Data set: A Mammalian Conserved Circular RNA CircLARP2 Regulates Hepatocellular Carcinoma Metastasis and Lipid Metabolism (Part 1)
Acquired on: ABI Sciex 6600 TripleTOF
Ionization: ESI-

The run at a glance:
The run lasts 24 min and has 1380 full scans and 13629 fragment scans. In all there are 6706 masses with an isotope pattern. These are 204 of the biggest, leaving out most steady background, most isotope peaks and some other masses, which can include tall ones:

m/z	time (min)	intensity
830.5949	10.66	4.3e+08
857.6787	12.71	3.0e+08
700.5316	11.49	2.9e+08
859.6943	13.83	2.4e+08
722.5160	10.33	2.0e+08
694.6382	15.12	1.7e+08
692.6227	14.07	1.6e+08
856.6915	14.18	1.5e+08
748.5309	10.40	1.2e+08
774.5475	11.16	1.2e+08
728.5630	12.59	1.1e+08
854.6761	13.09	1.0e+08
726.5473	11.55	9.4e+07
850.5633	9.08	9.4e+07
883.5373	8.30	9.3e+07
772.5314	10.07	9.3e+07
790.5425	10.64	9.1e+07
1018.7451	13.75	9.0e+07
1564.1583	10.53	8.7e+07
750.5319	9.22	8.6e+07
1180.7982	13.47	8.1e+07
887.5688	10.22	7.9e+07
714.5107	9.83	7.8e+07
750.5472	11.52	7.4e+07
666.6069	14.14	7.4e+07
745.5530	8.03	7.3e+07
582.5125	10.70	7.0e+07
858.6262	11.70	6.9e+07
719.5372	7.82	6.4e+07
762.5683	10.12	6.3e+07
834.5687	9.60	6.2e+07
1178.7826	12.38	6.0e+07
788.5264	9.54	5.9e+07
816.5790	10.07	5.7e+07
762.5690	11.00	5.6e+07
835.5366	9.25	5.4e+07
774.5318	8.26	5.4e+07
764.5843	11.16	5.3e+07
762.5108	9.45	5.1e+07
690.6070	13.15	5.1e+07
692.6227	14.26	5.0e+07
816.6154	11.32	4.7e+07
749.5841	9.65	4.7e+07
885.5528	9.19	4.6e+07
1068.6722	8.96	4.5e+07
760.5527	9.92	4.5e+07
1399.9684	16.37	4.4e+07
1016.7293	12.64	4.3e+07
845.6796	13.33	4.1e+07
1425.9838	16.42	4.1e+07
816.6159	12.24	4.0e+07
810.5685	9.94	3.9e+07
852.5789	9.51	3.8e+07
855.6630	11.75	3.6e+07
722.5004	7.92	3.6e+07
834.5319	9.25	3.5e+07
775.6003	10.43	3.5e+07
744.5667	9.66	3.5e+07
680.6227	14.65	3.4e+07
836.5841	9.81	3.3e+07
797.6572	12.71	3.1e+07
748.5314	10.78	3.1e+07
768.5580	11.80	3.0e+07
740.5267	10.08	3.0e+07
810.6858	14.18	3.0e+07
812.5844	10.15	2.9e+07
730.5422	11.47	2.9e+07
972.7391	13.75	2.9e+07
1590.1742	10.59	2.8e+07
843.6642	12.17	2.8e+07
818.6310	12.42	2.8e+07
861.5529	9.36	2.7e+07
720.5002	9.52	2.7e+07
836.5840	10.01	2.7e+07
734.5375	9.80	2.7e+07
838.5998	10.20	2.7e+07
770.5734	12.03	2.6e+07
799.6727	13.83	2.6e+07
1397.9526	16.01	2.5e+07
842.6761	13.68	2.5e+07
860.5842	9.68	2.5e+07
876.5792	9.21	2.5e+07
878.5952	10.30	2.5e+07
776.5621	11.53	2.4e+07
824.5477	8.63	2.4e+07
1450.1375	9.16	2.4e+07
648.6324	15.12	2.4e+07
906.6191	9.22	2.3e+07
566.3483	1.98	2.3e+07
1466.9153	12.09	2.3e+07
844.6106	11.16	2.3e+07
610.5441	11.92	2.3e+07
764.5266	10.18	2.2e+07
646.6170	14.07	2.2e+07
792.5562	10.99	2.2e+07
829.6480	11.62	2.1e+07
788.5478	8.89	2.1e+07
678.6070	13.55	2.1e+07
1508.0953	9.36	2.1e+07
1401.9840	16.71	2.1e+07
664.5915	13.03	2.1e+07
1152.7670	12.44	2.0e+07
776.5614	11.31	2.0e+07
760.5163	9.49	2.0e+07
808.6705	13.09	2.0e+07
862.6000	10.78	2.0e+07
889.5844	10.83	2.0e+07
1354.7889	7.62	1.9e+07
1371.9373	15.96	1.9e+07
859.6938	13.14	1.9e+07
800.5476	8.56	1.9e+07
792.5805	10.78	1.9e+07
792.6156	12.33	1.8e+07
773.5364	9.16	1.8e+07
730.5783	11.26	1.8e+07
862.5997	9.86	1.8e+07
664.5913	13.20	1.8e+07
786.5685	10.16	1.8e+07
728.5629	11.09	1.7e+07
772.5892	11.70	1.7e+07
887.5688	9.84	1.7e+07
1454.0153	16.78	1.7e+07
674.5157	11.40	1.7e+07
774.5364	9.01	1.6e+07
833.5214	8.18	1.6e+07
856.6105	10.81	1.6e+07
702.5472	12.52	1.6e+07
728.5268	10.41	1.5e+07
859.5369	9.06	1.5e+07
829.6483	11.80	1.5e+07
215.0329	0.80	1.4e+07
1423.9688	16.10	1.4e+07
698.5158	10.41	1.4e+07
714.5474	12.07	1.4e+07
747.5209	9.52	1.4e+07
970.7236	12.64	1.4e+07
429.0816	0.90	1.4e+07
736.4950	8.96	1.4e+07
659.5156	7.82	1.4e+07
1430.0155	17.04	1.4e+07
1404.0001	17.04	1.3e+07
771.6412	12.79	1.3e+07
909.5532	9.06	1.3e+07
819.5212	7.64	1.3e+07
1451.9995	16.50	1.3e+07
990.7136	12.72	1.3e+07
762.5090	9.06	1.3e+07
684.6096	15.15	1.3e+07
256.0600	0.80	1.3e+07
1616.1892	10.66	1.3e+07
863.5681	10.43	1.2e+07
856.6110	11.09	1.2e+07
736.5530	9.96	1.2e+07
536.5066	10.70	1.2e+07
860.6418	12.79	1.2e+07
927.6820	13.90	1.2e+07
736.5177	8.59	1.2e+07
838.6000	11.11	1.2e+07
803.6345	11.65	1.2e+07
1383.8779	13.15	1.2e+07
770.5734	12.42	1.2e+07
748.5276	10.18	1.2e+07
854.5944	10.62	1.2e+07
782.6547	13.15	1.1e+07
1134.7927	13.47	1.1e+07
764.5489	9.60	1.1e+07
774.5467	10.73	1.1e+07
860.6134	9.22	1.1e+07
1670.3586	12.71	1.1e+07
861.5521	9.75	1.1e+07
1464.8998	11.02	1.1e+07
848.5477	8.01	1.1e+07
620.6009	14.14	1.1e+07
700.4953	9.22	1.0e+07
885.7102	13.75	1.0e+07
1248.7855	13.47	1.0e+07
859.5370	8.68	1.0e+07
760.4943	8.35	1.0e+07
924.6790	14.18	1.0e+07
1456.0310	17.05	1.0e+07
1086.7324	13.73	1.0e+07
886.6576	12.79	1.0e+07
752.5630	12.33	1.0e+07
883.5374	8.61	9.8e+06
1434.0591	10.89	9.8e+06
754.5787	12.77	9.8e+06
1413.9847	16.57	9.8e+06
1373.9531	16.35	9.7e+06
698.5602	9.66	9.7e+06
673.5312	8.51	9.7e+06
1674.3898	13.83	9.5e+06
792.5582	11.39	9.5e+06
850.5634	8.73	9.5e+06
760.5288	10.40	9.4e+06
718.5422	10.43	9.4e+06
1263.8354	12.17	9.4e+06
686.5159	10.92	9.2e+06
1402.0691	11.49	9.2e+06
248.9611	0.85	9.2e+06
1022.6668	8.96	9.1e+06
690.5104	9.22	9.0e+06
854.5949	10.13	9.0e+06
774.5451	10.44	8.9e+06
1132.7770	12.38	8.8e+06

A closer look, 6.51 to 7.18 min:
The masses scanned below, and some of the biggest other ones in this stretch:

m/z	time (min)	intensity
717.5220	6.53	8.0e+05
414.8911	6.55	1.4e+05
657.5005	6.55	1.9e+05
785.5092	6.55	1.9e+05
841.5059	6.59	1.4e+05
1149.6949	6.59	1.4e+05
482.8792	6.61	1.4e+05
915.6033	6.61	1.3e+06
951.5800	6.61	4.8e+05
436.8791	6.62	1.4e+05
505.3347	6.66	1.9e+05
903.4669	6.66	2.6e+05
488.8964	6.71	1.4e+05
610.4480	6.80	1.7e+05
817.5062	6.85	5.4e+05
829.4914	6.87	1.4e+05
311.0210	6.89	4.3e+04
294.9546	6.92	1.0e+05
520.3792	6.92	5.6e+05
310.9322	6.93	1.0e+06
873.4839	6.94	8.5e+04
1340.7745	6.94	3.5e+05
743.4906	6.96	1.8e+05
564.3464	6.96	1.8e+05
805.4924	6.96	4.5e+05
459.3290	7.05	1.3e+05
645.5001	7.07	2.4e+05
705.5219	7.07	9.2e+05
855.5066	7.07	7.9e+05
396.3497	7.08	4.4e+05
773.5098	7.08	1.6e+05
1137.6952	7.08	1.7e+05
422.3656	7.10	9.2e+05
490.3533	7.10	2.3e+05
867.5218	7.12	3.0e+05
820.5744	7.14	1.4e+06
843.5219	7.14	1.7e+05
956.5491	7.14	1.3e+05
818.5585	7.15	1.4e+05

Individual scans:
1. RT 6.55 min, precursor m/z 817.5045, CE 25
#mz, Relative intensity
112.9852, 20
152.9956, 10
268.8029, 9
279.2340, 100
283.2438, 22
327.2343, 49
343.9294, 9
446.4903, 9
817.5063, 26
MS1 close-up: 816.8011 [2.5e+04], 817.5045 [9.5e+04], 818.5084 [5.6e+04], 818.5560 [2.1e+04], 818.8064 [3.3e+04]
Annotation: phosphatidylglycerol (or its isomer BMP); PG 18:2_22:6; C46H75O10P; [M-H]-.
Fragment ions: 152.9956: C3H6O5P- | 279.2340: C18H31O2- | 283.2438: C21H31- | 327.2343: C22H31O2- | 817.5063: C46H74O10P- precursor

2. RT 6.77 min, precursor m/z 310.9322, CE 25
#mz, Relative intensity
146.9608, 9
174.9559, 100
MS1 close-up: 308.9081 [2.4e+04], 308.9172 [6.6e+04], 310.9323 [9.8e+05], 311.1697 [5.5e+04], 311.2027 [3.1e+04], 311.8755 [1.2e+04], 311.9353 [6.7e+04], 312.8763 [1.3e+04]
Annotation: Likely inorganic or metal-containing ion.

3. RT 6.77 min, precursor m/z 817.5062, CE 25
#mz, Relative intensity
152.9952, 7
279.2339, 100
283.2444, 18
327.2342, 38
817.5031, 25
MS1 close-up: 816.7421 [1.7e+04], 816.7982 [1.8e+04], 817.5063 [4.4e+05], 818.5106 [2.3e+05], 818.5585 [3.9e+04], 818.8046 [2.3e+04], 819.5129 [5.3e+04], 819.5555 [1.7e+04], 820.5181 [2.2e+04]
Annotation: Fragments are those of a phosphatidylglycerol (or its isomer BMP). Mass fits PG 18:2_22:6, C46H75O10P, as [M-H]-. Double-bond positions are not determined.
Fragment ions: 279.2339: C18H31O2- | 283.2444: C21H31- | 327.2342: C22H31O2- | 817.5031: C46H74O10P- precursor

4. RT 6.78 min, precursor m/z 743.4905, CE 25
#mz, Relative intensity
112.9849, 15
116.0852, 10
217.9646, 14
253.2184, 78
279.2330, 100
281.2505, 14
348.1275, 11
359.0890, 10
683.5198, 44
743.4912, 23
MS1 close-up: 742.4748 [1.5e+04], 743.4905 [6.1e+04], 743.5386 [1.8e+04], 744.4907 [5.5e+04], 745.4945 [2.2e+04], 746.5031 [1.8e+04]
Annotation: Ion formula probably C40H72O10P-.
Fragment ions: 253.2184: C16H29O2- | 279.2330: C18H31O2- | 743.4912: C40H72O10P- precursor

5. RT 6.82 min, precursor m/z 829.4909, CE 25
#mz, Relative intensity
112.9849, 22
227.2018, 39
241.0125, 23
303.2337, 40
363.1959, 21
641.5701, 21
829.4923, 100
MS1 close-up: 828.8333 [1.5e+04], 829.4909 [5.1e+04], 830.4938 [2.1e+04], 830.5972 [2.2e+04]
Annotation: Lipid: PI 14:0_20:4 (C43H75O13P, [M-H]-). Chain lengths come from the fragments; sn-positions and double-bond positions are open.
Fragment ions: 227.2018: C14H27O2- | 241.0125: C6H10O8P- | 303.2337: C20H31O2- | 363.1959: C17H32O6P- | 829.4923: C43H74O13P- precursor

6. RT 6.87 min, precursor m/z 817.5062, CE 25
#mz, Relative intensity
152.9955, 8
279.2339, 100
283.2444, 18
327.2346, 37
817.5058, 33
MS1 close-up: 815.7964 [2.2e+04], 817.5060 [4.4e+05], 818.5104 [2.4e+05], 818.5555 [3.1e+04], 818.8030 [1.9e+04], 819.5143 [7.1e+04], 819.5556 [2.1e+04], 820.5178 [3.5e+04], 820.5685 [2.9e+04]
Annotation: [M-H]- of PG 18:2_22:6, C46H75O10P (rule-based lipid annotation). Double-bond positions are not determined.
Fragment ions: 152.9955: C3H6O5P- | 279.2339: C18H31O2- | 283.2444: C21H31- | 327.2346: C22H31O2- | 817.5058: C46H74O10P- precursor

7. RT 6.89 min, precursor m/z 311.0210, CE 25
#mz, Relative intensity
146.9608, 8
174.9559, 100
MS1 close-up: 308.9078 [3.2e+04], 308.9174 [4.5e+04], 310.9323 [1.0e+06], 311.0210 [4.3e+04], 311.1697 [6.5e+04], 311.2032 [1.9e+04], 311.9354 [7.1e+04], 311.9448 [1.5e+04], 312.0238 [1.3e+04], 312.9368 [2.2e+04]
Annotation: Likely inorganic or metal-containing ion. The spectrum may be mixed.

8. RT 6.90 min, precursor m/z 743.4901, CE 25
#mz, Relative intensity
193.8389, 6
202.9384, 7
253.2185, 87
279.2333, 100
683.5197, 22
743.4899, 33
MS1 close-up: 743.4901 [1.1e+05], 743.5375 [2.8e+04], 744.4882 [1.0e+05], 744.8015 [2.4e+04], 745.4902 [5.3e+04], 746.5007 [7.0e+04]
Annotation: Ion formula probably C40H72O10P-.
Fragment ions: 253.2185: C16H29O2- | 279.2333: C18H31O2- | 743.4899: C40H72O10P- precursor

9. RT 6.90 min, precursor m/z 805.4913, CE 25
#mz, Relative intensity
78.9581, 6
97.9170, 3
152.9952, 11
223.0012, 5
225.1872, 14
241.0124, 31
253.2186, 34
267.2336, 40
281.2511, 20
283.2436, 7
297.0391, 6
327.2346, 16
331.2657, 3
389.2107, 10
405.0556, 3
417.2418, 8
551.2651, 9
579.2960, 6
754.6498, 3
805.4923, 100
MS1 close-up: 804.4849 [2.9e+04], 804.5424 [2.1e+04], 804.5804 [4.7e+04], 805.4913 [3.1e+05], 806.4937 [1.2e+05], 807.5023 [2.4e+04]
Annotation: [M-H]- of PI 32:2, C41H75O13P (rule-based lipid annotation). Sum composition; the individual chains are not resolved.
Fragment ions: 223.0012: C6H8O7P- | 225.1872: C14H25O2- | 241.0124: C6H10O8P- | 253.2186: C16H29O2- | 267.2336: C17H31O2- | 283.2436: C21H31- | 297.0391: C9H14O9P- | 327.2346: C22H31O2- | 331.2657: C22H35O2- | 389.2107: C19H34O6P- | 417.2418: C21H38O6P- | 551.2651: C25H44O11P- | 579.2960: C27H48O11P- | 805.4923: C41H74O13P- precursor

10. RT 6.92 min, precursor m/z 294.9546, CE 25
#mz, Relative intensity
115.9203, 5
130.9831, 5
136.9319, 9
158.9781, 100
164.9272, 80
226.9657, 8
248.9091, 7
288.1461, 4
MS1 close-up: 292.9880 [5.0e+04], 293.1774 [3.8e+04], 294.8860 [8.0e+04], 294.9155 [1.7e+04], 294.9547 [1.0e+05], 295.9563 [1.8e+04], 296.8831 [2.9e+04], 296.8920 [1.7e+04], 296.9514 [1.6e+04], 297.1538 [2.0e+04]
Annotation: Likely inorganic or metal-containing ion.

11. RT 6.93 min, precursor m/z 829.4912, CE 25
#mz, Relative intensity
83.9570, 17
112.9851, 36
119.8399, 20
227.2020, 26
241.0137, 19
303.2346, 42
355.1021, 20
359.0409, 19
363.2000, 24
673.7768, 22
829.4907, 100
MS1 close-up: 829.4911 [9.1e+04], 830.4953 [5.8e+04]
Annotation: [M-H]- of PI 14:0_20:4, C43H75O13P (rule-based lipid annotation). Double-bond positions are not determined.
Fragment ions: 227.2020: C14H27O2- | 303.2346: C20H31O2- | 355.1021: C9H24O12P- | 359.0409: C17H11O9- | 829.4907: C43H74O13P- precursor

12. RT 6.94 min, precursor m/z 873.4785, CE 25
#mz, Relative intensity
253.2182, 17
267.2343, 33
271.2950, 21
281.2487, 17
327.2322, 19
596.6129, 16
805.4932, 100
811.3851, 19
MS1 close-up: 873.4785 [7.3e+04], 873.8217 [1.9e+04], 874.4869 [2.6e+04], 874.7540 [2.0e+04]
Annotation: Ion formula probably C42H75NaO15P-. This ion alone may not settle the call.

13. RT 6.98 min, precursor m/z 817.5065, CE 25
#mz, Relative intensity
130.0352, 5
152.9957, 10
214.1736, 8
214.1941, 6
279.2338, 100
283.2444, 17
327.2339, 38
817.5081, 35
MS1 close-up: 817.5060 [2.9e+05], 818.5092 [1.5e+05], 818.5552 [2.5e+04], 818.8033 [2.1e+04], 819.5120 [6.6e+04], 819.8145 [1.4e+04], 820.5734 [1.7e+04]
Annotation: Fragments are those of a phosphatidylglycerol (or its isomer BMP). Mass fits PG 18:2_22:6, C46H75O10P, as [M-H]-.
Fragment ions: 152.9957: C3H6O5P- | 279.2338: C18H31O2- | 283.2444: C21H31- | 327.2339: C22H31O2- | 817.5081: C46H74O10P- precursor

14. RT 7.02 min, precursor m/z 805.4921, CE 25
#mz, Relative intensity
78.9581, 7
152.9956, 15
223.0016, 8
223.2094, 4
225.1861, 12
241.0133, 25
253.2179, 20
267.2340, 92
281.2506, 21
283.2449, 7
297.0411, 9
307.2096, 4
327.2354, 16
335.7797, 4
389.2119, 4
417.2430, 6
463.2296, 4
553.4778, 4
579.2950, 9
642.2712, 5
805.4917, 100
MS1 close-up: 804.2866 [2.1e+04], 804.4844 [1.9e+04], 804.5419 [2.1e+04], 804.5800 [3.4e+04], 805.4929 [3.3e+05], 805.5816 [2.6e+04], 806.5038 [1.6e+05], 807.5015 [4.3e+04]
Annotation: Fragments are those of a phosphatidylinositol. Mass fits PI 32:2, C41H75O13P, as [M-H]-.
Fragment ions: 152.9956: C3H6O5P- | 223.0016: C6H8O7P- | 225.1861: C14H25O2- | 241.0133: C6H10O8P- | 253.2179: C16H29O2- | 267.2340: C17H31O2- | 283.2449: C21H31- | 297.0411: C16H9O6- | 389.2119: C19H34O6P- | 417.2430: C21H38O6P- | 553.4778: C34H66O3P- | 579.2950: C27H48O11P- | 805.4917: C41H74O13P- precursor

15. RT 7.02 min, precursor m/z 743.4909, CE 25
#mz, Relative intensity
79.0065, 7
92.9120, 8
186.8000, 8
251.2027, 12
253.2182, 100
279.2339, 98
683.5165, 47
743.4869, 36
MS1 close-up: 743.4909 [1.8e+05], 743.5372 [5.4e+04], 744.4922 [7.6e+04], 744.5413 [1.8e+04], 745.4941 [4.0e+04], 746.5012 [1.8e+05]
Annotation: Ion formula probably C40H72O10P-.
Fragment ions: 251.2027: C16H27O2- | 253.2182: C16H29O2- | 279.2339: C18H31O2- | 743.4869: C40H72O10P- precursor

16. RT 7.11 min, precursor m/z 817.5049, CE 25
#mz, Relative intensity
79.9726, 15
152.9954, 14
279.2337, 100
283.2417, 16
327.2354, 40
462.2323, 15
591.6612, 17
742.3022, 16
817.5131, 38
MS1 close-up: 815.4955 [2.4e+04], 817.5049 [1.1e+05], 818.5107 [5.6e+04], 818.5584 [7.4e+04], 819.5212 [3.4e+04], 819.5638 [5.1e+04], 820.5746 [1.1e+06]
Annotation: [M-H]- of PG 18:2_22:6, C46H75O10P (rule-based lipid annotation).
Fragment ions: 152.9954: C3H6O5P- | 279.2337: C18H31O2- | 817.5131: C46H74O10P- precursor

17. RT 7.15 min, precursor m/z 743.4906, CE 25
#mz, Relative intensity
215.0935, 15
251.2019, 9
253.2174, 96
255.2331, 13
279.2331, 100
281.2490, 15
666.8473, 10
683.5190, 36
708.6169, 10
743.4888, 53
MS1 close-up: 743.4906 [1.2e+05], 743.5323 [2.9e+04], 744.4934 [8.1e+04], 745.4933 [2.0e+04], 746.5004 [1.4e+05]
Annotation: Ion formula probably C40H72O10P-.
Fragment ions: 215.0935: C10H15O5- | 251.2019: C16H27O2- | 253.2174: C16H29O2- | 255.2331: C16H31O2- | 279.2331: C18H31O2- | 281.2490: C18H33O2- | 743.4888: C40H72O10P- precursor

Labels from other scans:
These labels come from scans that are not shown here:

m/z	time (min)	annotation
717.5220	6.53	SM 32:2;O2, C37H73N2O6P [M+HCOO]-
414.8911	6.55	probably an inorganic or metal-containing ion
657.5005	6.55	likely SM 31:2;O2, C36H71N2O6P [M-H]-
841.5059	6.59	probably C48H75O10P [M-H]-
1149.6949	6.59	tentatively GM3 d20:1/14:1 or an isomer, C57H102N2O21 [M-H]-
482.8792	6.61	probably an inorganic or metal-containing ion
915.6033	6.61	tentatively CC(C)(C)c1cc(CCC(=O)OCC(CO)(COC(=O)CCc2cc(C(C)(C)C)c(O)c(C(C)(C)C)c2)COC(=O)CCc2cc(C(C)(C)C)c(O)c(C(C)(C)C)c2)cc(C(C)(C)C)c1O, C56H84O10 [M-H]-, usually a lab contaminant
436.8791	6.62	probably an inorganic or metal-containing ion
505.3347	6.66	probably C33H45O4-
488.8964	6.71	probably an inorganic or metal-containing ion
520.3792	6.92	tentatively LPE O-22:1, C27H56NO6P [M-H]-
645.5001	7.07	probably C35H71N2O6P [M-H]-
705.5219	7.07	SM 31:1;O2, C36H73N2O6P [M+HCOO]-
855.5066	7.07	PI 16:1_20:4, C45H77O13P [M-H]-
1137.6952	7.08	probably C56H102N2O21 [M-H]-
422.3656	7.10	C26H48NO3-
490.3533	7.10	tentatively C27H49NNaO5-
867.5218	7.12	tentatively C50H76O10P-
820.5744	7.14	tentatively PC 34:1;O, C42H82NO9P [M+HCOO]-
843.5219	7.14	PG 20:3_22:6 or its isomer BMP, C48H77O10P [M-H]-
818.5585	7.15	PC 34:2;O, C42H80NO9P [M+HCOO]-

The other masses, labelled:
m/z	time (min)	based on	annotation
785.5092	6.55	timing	probably [M+HCOO+HCOONa]- of the molecule that gives 717.5220 (SM 32:2;O2)
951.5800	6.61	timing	probably [M+Cl]- of the molecule that gives 915.6033 (C56H84O10), usually a lab contaminant
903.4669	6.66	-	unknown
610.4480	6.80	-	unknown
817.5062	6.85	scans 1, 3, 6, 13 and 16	PG 18:2_22:6 or its isomer BMP, C46H75O10P [M-H]-
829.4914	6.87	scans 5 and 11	PI 14:0_20:4, C43H75O13P [M-H]-
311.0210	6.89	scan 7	probably an inorganic or metal-containing ion
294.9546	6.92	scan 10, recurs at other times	probably an inorganic or metal-containing ion (perhaps background, or a peak's tail)
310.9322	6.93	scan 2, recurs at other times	probably an inorganic or metal-containing ion (perhaps background, or a peak's tail)
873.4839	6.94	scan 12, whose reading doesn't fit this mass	unknown
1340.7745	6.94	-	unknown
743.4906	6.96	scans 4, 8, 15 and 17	tentatively C40H72O10P-
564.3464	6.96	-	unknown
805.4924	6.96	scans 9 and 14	PI 32:2, C41H75O13P [M-H]-
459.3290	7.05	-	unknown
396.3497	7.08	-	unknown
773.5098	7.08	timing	probably [M+HCOO+HCOONa]- of the molecule that gives 705.5219 (SM 31:1;O2)
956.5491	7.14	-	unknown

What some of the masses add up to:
- At 6.53 min, 2 masses probably come from one molecule, SM 32:2;O2 (C37H73N2O6P): 717.5220 [M+HCOO]- and 785.5092 [M+HCOO+HCOONa]-.
- At 6.61 min, 2 masses probably come from one molecule, tentatively CC(C)(C)c1cc(CCC(=O)OCC(CO)(COC(=O)CCc2cc(C(C)(C)C)c(O)c(C(C)(C)C)c2)COC(=O)CCc2cc(C(C)(C)C)c(O)c(C(C)(C)C)c2)cc(C(C)(C)C)c1O (C56H84O10), usually a lab contaminant: 915.6033 [M-H]- and 951.5800 [M+Cl]-.
- At 7.07 min, 2 masses probably come from one molecule, SM 31:1;O2 (C36H73N2O6P): 705.5219 [M+HCOO]- and 773.5098 [M+HCOO+HCOONa]-.